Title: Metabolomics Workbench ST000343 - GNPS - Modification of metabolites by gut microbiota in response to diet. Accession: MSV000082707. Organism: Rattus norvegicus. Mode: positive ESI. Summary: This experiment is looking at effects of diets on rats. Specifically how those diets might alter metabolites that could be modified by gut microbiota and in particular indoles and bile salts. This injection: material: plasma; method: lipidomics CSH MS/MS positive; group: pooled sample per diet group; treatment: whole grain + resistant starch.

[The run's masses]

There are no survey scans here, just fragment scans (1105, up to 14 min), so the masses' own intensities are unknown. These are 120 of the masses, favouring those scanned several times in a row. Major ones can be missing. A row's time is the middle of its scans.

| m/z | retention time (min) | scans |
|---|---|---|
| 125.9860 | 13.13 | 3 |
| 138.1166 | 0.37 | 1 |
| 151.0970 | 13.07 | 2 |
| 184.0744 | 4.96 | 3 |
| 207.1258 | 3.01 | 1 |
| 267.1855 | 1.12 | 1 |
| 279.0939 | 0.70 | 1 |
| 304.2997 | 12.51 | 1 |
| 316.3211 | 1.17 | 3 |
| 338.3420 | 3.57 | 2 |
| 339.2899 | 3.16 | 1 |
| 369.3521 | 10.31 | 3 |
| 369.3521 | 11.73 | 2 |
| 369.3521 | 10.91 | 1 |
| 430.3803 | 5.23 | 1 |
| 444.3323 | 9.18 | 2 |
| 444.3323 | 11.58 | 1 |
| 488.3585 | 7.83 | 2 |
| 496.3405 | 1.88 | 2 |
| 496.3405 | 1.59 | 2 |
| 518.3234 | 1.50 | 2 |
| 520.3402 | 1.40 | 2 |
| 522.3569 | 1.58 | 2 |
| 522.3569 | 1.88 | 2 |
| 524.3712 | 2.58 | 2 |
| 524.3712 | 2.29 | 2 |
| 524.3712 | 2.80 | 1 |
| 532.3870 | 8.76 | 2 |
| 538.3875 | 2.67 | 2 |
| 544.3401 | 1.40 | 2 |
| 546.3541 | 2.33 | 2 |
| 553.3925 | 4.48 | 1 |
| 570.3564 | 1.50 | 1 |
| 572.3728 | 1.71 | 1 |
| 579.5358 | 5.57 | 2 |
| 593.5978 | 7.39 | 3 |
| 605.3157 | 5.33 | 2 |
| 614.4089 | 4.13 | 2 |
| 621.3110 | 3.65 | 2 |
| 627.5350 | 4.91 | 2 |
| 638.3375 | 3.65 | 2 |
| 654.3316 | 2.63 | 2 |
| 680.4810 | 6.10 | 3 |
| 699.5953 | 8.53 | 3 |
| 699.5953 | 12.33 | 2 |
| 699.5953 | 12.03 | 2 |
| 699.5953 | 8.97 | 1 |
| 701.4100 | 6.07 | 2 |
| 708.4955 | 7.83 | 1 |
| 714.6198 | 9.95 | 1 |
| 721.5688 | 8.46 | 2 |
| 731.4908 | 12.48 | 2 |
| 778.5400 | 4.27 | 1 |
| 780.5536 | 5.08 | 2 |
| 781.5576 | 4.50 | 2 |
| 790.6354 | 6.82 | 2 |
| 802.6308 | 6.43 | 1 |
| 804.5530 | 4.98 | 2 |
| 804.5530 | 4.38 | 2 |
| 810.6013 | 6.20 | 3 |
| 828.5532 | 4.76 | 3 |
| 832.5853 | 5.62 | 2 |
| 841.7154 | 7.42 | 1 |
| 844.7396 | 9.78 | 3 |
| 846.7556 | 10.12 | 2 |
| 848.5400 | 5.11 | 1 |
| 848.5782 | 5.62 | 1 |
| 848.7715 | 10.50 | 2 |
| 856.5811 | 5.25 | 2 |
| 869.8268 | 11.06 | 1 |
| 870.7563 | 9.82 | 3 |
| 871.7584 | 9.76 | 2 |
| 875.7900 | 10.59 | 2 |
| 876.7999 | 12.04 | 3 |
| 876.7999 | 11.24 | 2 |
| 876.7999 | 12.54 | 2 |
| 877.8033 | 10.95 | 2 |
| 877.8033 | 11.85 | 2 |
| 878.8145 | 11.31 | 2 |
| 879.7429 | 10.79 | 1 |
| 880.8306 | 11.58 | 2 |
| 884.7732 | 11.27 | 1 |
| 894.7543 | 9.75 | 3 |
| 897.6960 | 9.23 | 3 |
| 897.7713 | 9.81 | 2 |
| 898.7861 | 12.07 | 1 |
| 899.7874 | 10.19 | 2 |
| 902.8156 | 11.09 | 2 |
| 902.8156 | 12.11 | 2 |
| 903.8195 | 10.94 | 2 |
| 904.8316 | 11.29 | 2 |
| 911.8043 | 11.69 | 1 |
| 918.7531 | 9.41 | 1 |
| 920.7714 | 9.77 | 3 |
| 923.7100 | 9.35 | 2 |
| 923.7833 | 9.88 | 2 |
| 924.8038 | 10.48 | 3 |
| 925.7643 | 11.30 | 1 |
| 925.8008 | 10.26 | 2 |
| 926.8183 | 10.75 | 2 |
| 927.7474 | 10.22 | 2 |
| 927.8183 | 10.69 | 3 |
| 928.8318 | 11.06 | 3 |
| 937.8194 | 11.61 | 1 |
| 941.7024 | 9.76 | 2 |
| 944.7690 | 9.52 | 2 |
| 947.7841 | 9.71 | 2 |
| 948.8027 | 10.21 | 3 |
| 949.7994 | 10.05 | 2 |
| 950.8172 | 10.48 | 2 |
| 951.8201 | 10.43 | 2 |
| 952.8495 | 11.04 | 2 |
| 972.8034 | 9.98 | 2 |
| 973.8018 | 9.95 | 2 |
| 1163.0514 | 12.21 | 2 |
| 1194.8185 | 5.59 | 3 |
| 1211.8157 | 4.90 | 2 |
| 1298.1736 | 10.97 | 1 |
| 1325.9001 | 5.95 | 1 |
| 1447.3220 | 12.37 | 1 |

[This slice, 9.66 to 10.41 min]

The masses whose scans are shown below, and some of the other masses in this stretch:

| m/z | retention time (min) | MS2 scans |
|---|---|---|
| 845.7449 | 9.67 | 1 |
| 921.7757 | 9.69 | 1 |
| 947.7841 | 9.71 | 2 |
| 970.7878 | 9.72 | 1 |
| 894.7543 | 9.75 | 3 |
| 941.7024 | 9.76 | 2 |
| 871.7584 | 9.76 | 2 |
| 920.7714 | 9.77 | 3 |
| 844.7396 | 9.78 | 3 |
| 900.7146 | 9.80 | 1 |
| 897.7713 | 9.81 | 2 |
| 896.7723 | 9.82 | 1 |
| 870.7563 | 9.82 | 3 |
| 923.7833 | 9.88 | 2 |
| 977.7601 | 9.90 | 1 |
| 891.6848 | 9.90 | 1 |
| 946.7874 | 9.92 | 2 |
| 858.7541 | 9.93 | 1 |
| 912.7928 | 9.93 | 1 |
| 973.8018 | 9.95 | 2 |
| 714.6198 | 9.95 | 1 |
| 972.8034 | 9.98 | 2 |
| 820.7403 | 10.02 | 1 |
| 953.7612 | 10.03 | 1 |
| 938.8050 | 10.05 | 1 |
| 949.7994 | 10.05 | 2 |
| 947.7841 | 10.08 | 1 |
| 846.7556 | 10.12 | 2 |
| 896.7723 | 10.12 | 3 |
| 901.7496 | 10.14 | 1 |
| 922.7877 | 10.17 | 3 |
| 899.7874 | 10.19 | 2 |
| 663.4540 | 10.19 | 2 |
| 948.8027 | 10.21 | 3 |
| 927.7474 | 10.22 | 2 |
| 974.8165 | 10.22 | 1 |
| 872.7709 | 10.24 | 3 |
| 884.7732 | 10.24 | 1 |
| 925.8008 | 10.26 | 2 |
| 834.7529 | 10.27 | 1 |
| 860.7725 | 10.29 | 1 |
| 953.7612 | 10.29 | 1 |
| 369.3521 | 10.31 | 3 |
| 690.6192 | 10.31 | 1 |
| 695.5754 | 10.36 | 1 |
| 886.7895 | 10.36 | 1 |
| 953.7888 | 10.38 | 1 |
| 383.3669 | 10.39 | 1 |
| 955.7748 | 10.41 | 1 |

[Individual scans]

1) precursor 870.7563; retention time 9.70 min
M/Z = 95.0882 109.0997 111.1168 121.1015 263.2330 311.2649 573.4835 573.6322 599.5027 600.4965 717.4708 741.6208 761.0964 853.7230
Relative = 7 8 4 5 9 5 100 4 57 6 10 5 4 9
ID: [M+NH4]+ of TG 52:5, C55H96O6 (rule-based lipid annotation). Only the total of carbons and double bonds is known.
Peak assignments: 111.1168 = C8H15+ | 121.1015 = C9H13+ | 573.6322 = C41H81+ | 599.5027 = C39H67O4+ | 600.4965 = C38H66NO4+ | 853.7230 = C55H97O6+ (loss of NH3)

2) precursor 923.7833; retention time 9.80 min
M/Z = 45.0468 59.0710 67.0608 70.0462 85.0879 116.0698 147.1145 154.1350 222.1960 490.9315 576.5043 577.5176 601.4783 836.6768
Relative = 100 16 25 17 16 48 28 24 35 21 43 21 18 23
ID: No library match. No formula scored well.

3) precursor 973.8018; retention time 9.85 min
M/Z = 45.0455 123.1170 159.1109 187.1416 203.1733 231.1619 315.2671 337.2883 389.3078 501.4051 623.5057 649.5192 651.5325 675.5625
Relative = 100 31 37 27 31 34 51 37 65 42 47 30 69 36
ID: Best ion formula, uncertain: C63H106NO6+. What was isolated is the M+1 isotope of that ion.

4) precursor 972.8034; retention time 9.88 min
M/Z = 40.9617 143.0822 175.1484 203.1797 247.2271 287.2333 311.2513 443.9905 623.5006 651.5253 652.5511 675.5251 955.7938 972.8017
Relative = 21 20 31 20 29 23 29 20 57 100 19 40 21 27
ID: Composition C63H106NO6+; not identified further.

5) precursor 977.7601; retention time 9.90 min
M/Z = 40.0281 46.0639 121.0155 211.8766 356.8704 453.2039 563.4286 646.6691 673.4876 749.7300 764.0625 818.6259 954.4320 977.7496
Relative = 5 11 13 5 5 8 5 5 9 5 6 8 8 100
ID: Composition C63H102NaO6+; not identified further. Another ion of the same compound would help confirm this.

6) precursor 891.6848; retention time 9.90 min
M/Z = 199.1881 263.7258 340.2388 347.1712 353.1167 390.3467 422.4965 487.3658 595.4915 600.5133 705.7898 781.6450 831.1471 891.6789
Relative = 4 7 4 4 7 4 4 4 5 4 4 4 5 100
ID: This mass peaks at the same time as that of scan 1, and together they fit one molecule, C55H96O6, as [M+NH4]+ there and [M+K]+ here. That would make the ion C55H96KO6+.

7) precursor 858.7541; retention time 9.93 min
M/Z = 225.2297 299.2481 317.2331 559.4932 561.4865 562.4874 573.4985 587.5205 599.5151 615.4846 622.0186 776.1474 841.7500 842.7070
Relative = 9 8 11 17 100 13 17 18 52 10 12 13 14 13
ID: Best ion formula, uncertain: C54H100NO6+.
Peak assignments: 317.2331 = C20H31NO2+• | 559.4932 = C33H67O6+ | 561.4865 = C36H65O4+ | 587.5205 = C35H71O6+ | 615.4846 = C38H65NO5+• | 841.7500 = C54H99NO5+•

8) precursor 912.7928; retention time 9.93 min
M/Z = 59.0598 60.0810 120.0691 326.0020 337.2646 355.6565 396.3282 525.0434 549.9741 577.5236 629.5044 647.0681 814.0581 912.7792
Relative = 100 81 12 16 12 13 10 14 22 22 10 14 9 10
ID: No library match. No formula scored well.

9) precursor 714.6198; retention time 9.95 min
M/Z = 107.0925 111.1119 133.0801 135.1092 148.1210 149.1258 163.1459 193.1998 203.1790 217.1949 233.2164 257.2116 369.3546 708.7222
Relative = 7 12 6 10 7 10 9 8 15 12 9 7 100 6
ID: Composition C49H80NO2+; not identified further.

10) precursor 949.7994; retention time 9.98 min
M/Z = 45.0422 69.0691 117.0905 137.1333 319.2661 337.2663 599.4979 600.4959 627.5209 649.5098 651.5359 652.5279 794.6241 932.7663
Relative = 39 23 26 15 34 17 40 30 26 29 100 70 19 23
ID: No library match. No formula scored well.

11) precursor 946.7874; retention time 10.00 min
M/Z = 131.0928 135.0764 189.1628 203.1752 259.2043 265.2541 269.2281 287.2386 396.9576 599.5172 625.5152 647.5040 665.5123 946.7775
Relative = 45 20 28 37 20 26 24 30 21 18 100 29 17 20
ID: Lipid: TG 58:9 (C61H100O6, [M+NH4]+). Only the total of carbons and double bonds is known.
Peak assignments: 189.1628 = C14H21+ | 259.2043 = C18H27O+ | 599.5172 = C43H67O+ | 625.5152 = C41H69O4+ | 647.5040 = C43H67O4+ | 665.5123 = C43H69O5+ | 946.7775 = precursor

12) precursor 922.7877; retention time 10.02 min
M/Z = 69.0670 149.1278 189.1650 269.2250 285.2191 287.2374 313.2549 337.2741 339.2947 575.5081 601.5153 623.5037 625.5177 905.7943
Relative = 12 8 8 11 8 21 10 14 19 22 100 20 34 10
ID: Composition C59H104NO6+; not identified further. Likely class: Glycerolipids.
Peak assignments: 269.2250 = C20H29+ | 337.2741 = C24H35N+• | 601.5153 = C39H69O4+ | 623.5037 = C41H67O4+ | 625.5177 = C41H69O4+

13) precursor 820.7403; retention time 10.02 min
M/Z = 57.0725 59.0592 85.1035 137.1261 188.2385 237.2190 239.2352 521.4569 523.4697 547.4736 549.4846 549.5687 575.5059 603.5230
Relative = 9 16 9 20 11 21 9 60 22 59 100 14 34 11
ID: Level 3: TG 48:2 | C51H94O6 | [M+NH4]+. Only the total of carbons and double bonds is known.
Peak assignments: 521.4569 = C33H61O4+ | 523.4697 = C33H63O4+ | 549.4846 = C35H65O4+

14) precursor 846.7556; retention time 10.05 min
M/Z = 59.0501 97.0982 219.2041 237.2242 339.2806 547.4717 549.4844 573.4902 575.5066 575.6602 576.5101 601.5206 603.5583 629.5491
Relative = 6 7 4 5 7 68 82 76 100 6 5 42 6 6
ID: [M+NH4]+ of TG 50:3, C53H96O6 (rule-based lipid annotation). Sum composition; the individual chains are not resolved.
Peak assignments: 547.4717 = C35H63O4+ | 549.4844 = C35H65O4+ | 629.5491 = C41H73O4+

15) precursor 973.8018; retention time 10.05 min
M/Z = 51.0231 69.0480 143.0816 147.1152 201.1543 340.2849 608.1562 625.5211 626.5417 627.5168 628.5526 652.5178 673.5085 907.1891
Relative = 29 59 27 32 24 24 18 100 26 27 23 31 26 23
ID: Best ion formula, uncertain: C63H106NO6+. What was isolated is the M+1 isotope of that ion.

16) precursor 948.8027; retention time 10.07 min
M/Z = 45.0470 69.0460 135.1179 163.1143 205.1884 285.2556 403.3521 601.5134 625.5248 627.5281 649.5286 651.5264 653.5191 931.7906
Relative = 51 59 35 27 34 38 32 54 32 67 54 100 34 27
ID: Best ion formula, uncertain: C61H106NO6+.

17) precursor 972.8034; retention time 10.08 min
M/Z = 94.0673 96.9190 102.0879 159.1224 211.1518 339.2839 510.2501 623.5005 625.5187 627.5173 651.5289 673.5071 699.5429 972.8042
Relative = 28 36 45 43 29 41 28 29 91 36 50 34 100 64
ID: Composition C63H106NO6+; not identified further.

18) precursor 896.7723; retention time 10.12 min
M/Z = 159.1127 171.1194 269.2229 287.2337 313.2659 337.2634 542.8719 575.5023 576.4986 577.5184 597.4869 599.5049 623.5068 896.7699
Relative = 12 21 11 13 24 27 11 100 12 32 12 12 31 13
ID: Best ion formula, uncertain: C57H102NO6+.

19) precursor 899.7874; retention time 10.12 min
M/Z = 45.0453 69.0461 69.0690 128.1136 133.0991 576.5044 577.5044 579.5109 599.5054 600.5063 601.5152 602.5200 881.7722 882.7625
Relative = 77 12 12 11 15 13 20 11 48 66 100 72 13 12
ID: Best ion formula, uncertain: C57H104NO6+. What was isolated is the M+1 isotope of that ion.

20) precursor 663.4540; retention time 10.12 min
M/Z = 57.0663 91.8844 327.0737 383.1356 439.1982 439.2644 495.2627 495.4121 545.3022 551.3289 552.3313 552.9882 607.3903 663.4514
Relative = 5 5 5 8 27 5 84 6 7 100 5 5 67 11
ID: [M+H]+ of C42H63O4P, probably Tris(2,4-di-tert-butylphenyl)phosphate, CC(C)(C)c1ccc(OP(=O)(Oc2ccc(C(C)(C)C)cc2C(C)(C)C)Oc2ccc(C(C)(C)C)cc2C(C)(C)C)c(C(C)(C)C)c1. Likely class: Organic phosphoric acids and derivatives. A better scan would help confirm this.
Peak assignments: 495.2627 = C30H40O4P+ (loss of C12H24) | 551.3289 = C34H48O4P+ (loss of C8H16) | 607.3903 = C38H56O4P+ (loss of C4H8) | 663.4514 = precursor
Ranked candidates for C42H63O4P [M+H]+: Tris(2,4-di-tert-butylphenyl)phosphate, CC(C)(C)c1ccc(OP(=O)(Oc2ccc(C(C)(C)C)cc2C(C)(C)C)Oc2ccc(C(C)(C)C)cc2C(C)(C)C)c(C(C)(C)C)c1 87% | none of these 13%

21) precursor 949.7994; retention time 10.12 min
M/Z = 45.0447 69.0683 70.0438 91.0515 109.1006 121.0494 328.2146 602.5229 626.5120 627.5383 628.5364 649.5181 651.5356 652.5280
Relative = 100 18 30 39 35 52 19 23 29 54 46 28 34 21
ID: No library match. No formula scored well.

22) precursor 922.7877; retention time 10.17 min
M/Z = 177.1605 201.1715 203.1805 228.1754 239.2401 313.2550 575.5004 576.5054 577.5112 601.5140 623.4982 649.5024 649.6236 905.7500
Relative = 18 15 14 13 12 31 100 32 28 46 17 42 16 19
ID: Composition C59H104NO6+; not identified further.

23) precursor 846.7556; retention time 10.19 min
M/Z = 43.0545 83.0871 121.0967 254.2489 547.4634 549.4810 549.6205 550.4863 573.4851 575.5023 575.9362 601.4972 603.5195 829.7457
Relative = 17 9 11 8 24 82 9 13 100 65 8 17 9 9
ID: C53H100NO6+; most likely C53H96O6 as [M+NH4]+. No structure assigned. Likely class: Glycerolipids.
Peak assignments: 43.0545 = C3H7+ | 573.4851 = C37H65O4+ | 575.5023 = C37H67O4+

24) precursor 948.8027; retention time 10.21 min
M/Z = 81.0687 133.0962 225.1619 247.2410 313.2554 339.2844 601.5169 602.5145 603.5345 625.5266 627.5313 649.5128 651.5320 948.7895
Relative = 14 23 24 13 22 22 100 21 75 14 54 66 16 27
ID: Composition C61H106NO6+; not identified further. Likely class: Glycerolipids.
Peak assignments: 81.0687 = C6H9+ | 247.2410 = C18H31+ | 601.5169 = C39H69O4+ | 602.5145 = C38H68NO4+ | 603.5345 = C39H71O4+ | 627.5313 = C41H71O4+ | 651.5320 = C43H71O4+ | 948.7895 = precursor

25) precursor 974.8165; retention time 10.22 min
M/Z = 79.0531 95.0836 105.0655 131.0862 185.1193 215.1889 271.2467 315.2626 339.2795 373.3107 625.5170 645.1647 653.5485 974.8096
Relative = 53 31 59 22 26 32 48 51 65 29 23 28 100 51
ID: Composition C63H108NO6+; not identified further.

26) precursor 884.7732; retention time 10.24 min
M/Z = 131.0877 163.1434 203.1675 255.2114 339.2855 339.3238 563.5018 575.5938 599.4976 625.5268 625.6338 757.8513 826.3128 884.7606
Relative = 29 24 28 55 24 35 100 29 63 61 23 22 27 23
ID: Best ion formula, uncertain: C56H102NO6+.

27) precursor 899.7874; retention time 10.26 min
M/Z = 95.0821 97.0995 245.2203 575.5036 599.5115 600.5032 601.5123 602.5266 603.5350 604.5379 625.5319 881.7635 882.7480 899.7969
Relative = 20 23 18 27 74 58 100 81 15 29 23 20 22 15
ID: Best ion formula, uncertain: C57H104NO6+. What was isolated is the M+1 isotope of that ion.

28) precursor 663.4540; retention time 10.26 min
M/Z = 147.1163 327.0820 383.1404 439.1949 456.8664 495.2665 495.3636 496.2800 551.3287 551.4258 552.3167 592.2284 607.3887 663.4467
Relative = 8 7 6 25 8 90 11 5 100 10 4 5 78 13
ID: [M+H]+ of C42H63O4P, probably Tris(2,4-di-tert-butylphenyl)phosphate, CC(C)(C)c1ccc(OP(=O)(Oc2ccc(C(C)(C)C)cc2C(C)(C)C)Oc2ccc(C(C)(C)C)cc2C(C)(C)C)c(C(C)(C)C)c1. Likely class: Organic phosphoric acids and derivatives.
Peak assignments: 147.1163 = C11H15+ | 383.1404 = C22H24O4P+ | 551.3287 = C34H48O4P+ (loss of C8H16) | 607.3887 = C38H56O4P+ (loss of C4H8) | 663.4467 = precursor
Ranked candidates for C42H63O4P [M+H]+: Tris(2,4-di-tert-butylphenyl)phosphate, CC(C)(C)c1ccc(OP(=O)(Oc2ccc(C(C)(C)C)cc2C(C)(C)C)Oc2ccc(C(C)(C)C)cc2C(C)(C)C)c(C(C)(C)C)c1 77% | tris(3,5-ditert-butylphenyl) phosphate, CC(C)(C)c1cc(OP(=O)(Oc2cc(C(C)(C)C)cc(C(C)(C)C)c2)Oc2cc(C(C)(C)C)cc(C(C)(C)C)c2)cc(C(C)(C)C)c1 4% | none of these 19%

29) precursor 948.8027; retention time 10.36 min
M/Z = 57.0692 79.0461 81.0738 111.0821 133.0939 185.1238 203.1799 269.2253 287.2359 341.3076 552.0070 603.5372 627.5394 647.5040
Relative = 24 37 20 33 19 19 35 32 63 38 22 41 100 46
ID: Composition C61H106NO6+; not identified further. Likely class: Glycerolipids.
Peak assignments: 57.0692 = C4H9+ | 269.2253 = C20H29+ | 287.2359 = C20H31O+ | 341.3076 = C24H39N+• | 603.5372 = C42H69NO+• | 647.5040 = C43H67O4+

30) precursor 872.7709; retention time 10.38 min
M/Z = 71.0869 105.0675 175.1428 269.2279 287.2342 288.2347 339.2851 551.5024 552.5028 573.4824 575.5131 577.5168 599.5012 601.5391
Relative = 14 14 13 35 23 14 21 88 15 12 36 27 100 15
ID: Level 3: TG 52:4 | C55H98O6 | [M+NH4]+. Only the total of carbons and double bonds is known.
Peak assignments: 551.5024 = C35H67O4+ | 577.5168 = C37H69O4+ | 599.5012 = C39H67O4+ | 601.5391 = C36H73O6+

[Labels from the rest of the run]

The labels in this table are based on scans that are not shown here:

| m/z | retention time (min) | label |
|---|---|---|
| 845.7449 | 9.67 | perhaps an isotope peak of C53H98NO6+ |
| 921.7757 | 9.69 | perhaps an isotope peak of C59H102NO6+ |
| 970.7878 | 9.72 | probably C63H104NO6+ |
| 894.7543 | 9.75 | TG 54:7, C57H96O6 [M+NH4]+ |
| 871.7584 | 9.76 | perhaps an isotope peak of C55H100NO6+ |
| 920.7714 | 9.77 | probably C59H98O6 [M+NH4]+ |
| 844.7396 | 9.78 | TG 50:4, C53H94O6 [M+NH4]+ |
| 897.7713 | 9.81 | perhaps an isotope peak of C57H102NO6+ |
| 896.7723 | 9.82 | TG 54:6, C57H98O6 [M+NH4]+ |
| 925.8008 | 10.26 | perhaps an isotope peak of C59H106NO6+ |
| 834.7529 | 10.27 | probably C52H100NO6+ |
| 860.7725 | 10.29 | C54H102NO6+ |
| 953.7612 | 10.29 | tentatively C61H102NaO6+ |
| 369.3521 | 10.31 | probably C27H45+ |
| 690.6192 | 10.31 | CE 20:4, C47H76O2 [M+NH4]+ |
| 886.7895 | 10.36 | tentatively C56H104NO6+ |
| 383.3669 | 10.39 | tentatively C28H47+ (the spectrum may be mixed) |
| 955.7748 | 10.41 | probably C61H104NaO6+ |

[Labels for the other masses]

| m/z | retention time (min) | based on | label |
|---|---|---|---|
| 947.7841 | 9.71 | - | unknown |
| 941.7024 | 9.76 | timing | probably [M+K]+ of the molecule that gives 920.7714 (C59H98O6) |
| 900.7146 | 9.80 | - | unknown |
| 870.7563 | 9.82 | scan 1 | TG 52:5, C55H96O6 [M+NH4]+ |
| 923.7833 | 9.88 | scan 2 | unknown |
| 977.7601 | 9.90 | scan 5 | probably C63H102NaO6+ |
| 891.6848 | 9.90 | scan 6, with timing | probably [M+K]+ of the molecule that gives 870.7563 (TG 52:5) |
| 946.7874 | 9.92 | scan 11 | TG 58:9, C61H100O6 [M+NH4]+ |
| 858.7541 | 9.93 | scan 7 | tentatively C54H100NO6+ |
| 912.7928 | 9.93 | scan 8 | unknown |
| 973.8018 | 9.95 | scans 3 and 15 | perhaps an isotope peak of C63H106NO6+ |
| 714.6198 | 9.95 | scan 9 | probably C49H80NO2+ |
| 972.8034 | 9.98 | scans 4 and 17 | probably C63H106NO6+ |
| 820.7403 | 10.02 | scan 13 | TG 48:2, C51H94O6 [M+NH4]+ |
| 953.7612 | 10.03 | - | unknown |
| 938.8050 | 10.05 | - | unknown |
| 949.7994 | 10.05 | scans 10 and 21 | unknown |
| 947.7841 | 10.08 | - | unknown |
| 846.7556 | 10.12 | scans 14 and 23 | TG 50:3, C53H96O6 [M+NH4]+ |
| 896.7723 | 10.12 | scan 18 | tentatively C57H102NO6+ |
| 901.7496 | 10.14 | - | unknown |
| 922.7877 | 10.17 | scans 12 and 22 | C59H104NO6+ |
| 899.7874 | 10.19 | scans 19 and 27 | perhaps an isotope peak of C57H104NO6+ |
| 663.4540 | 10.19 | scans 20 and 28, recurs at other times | likely Tris(2,4-di-tert-butylphenyl)phosphate, C42H63O4P [M+H]+, usually a lab contaminant (perhaps background, or a peak's tail) |
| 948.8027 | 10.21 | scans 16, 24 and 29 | tentatively C61H106NO6+ |
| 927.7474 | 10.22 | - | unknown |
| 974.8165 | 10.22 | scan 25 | probably C63H108NO6+ |
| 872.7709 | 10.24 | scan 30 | TG 52:4, C55H98O6 [M+NH4]+ |
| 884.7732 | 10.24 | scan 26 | tentatively C56H102NO6+ |
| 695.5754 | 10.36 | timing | probably [M+Na]+ of the molecule that gives 690.6192 (CE 20:4) |
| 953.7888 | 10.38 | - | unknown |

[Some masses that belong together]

- At 9.77 min, 2 masses probably come from one molecule, C59H98O6: 920.7714 [M+NH4]+ and 941.7024 [M+K]+.
- At 9.82 min, 2 masses probably come from one molecule, TG 52:5 (C55H96O6): 870.7563 [M+NH4]+ and 891.6848 [M+K]+.
- At 10.31 min, 2 masses probably come from one molecule, CE 20:4 (C47H76O2): 690.6192 [M+NH4]+ and 695.5754 [M+Na]+.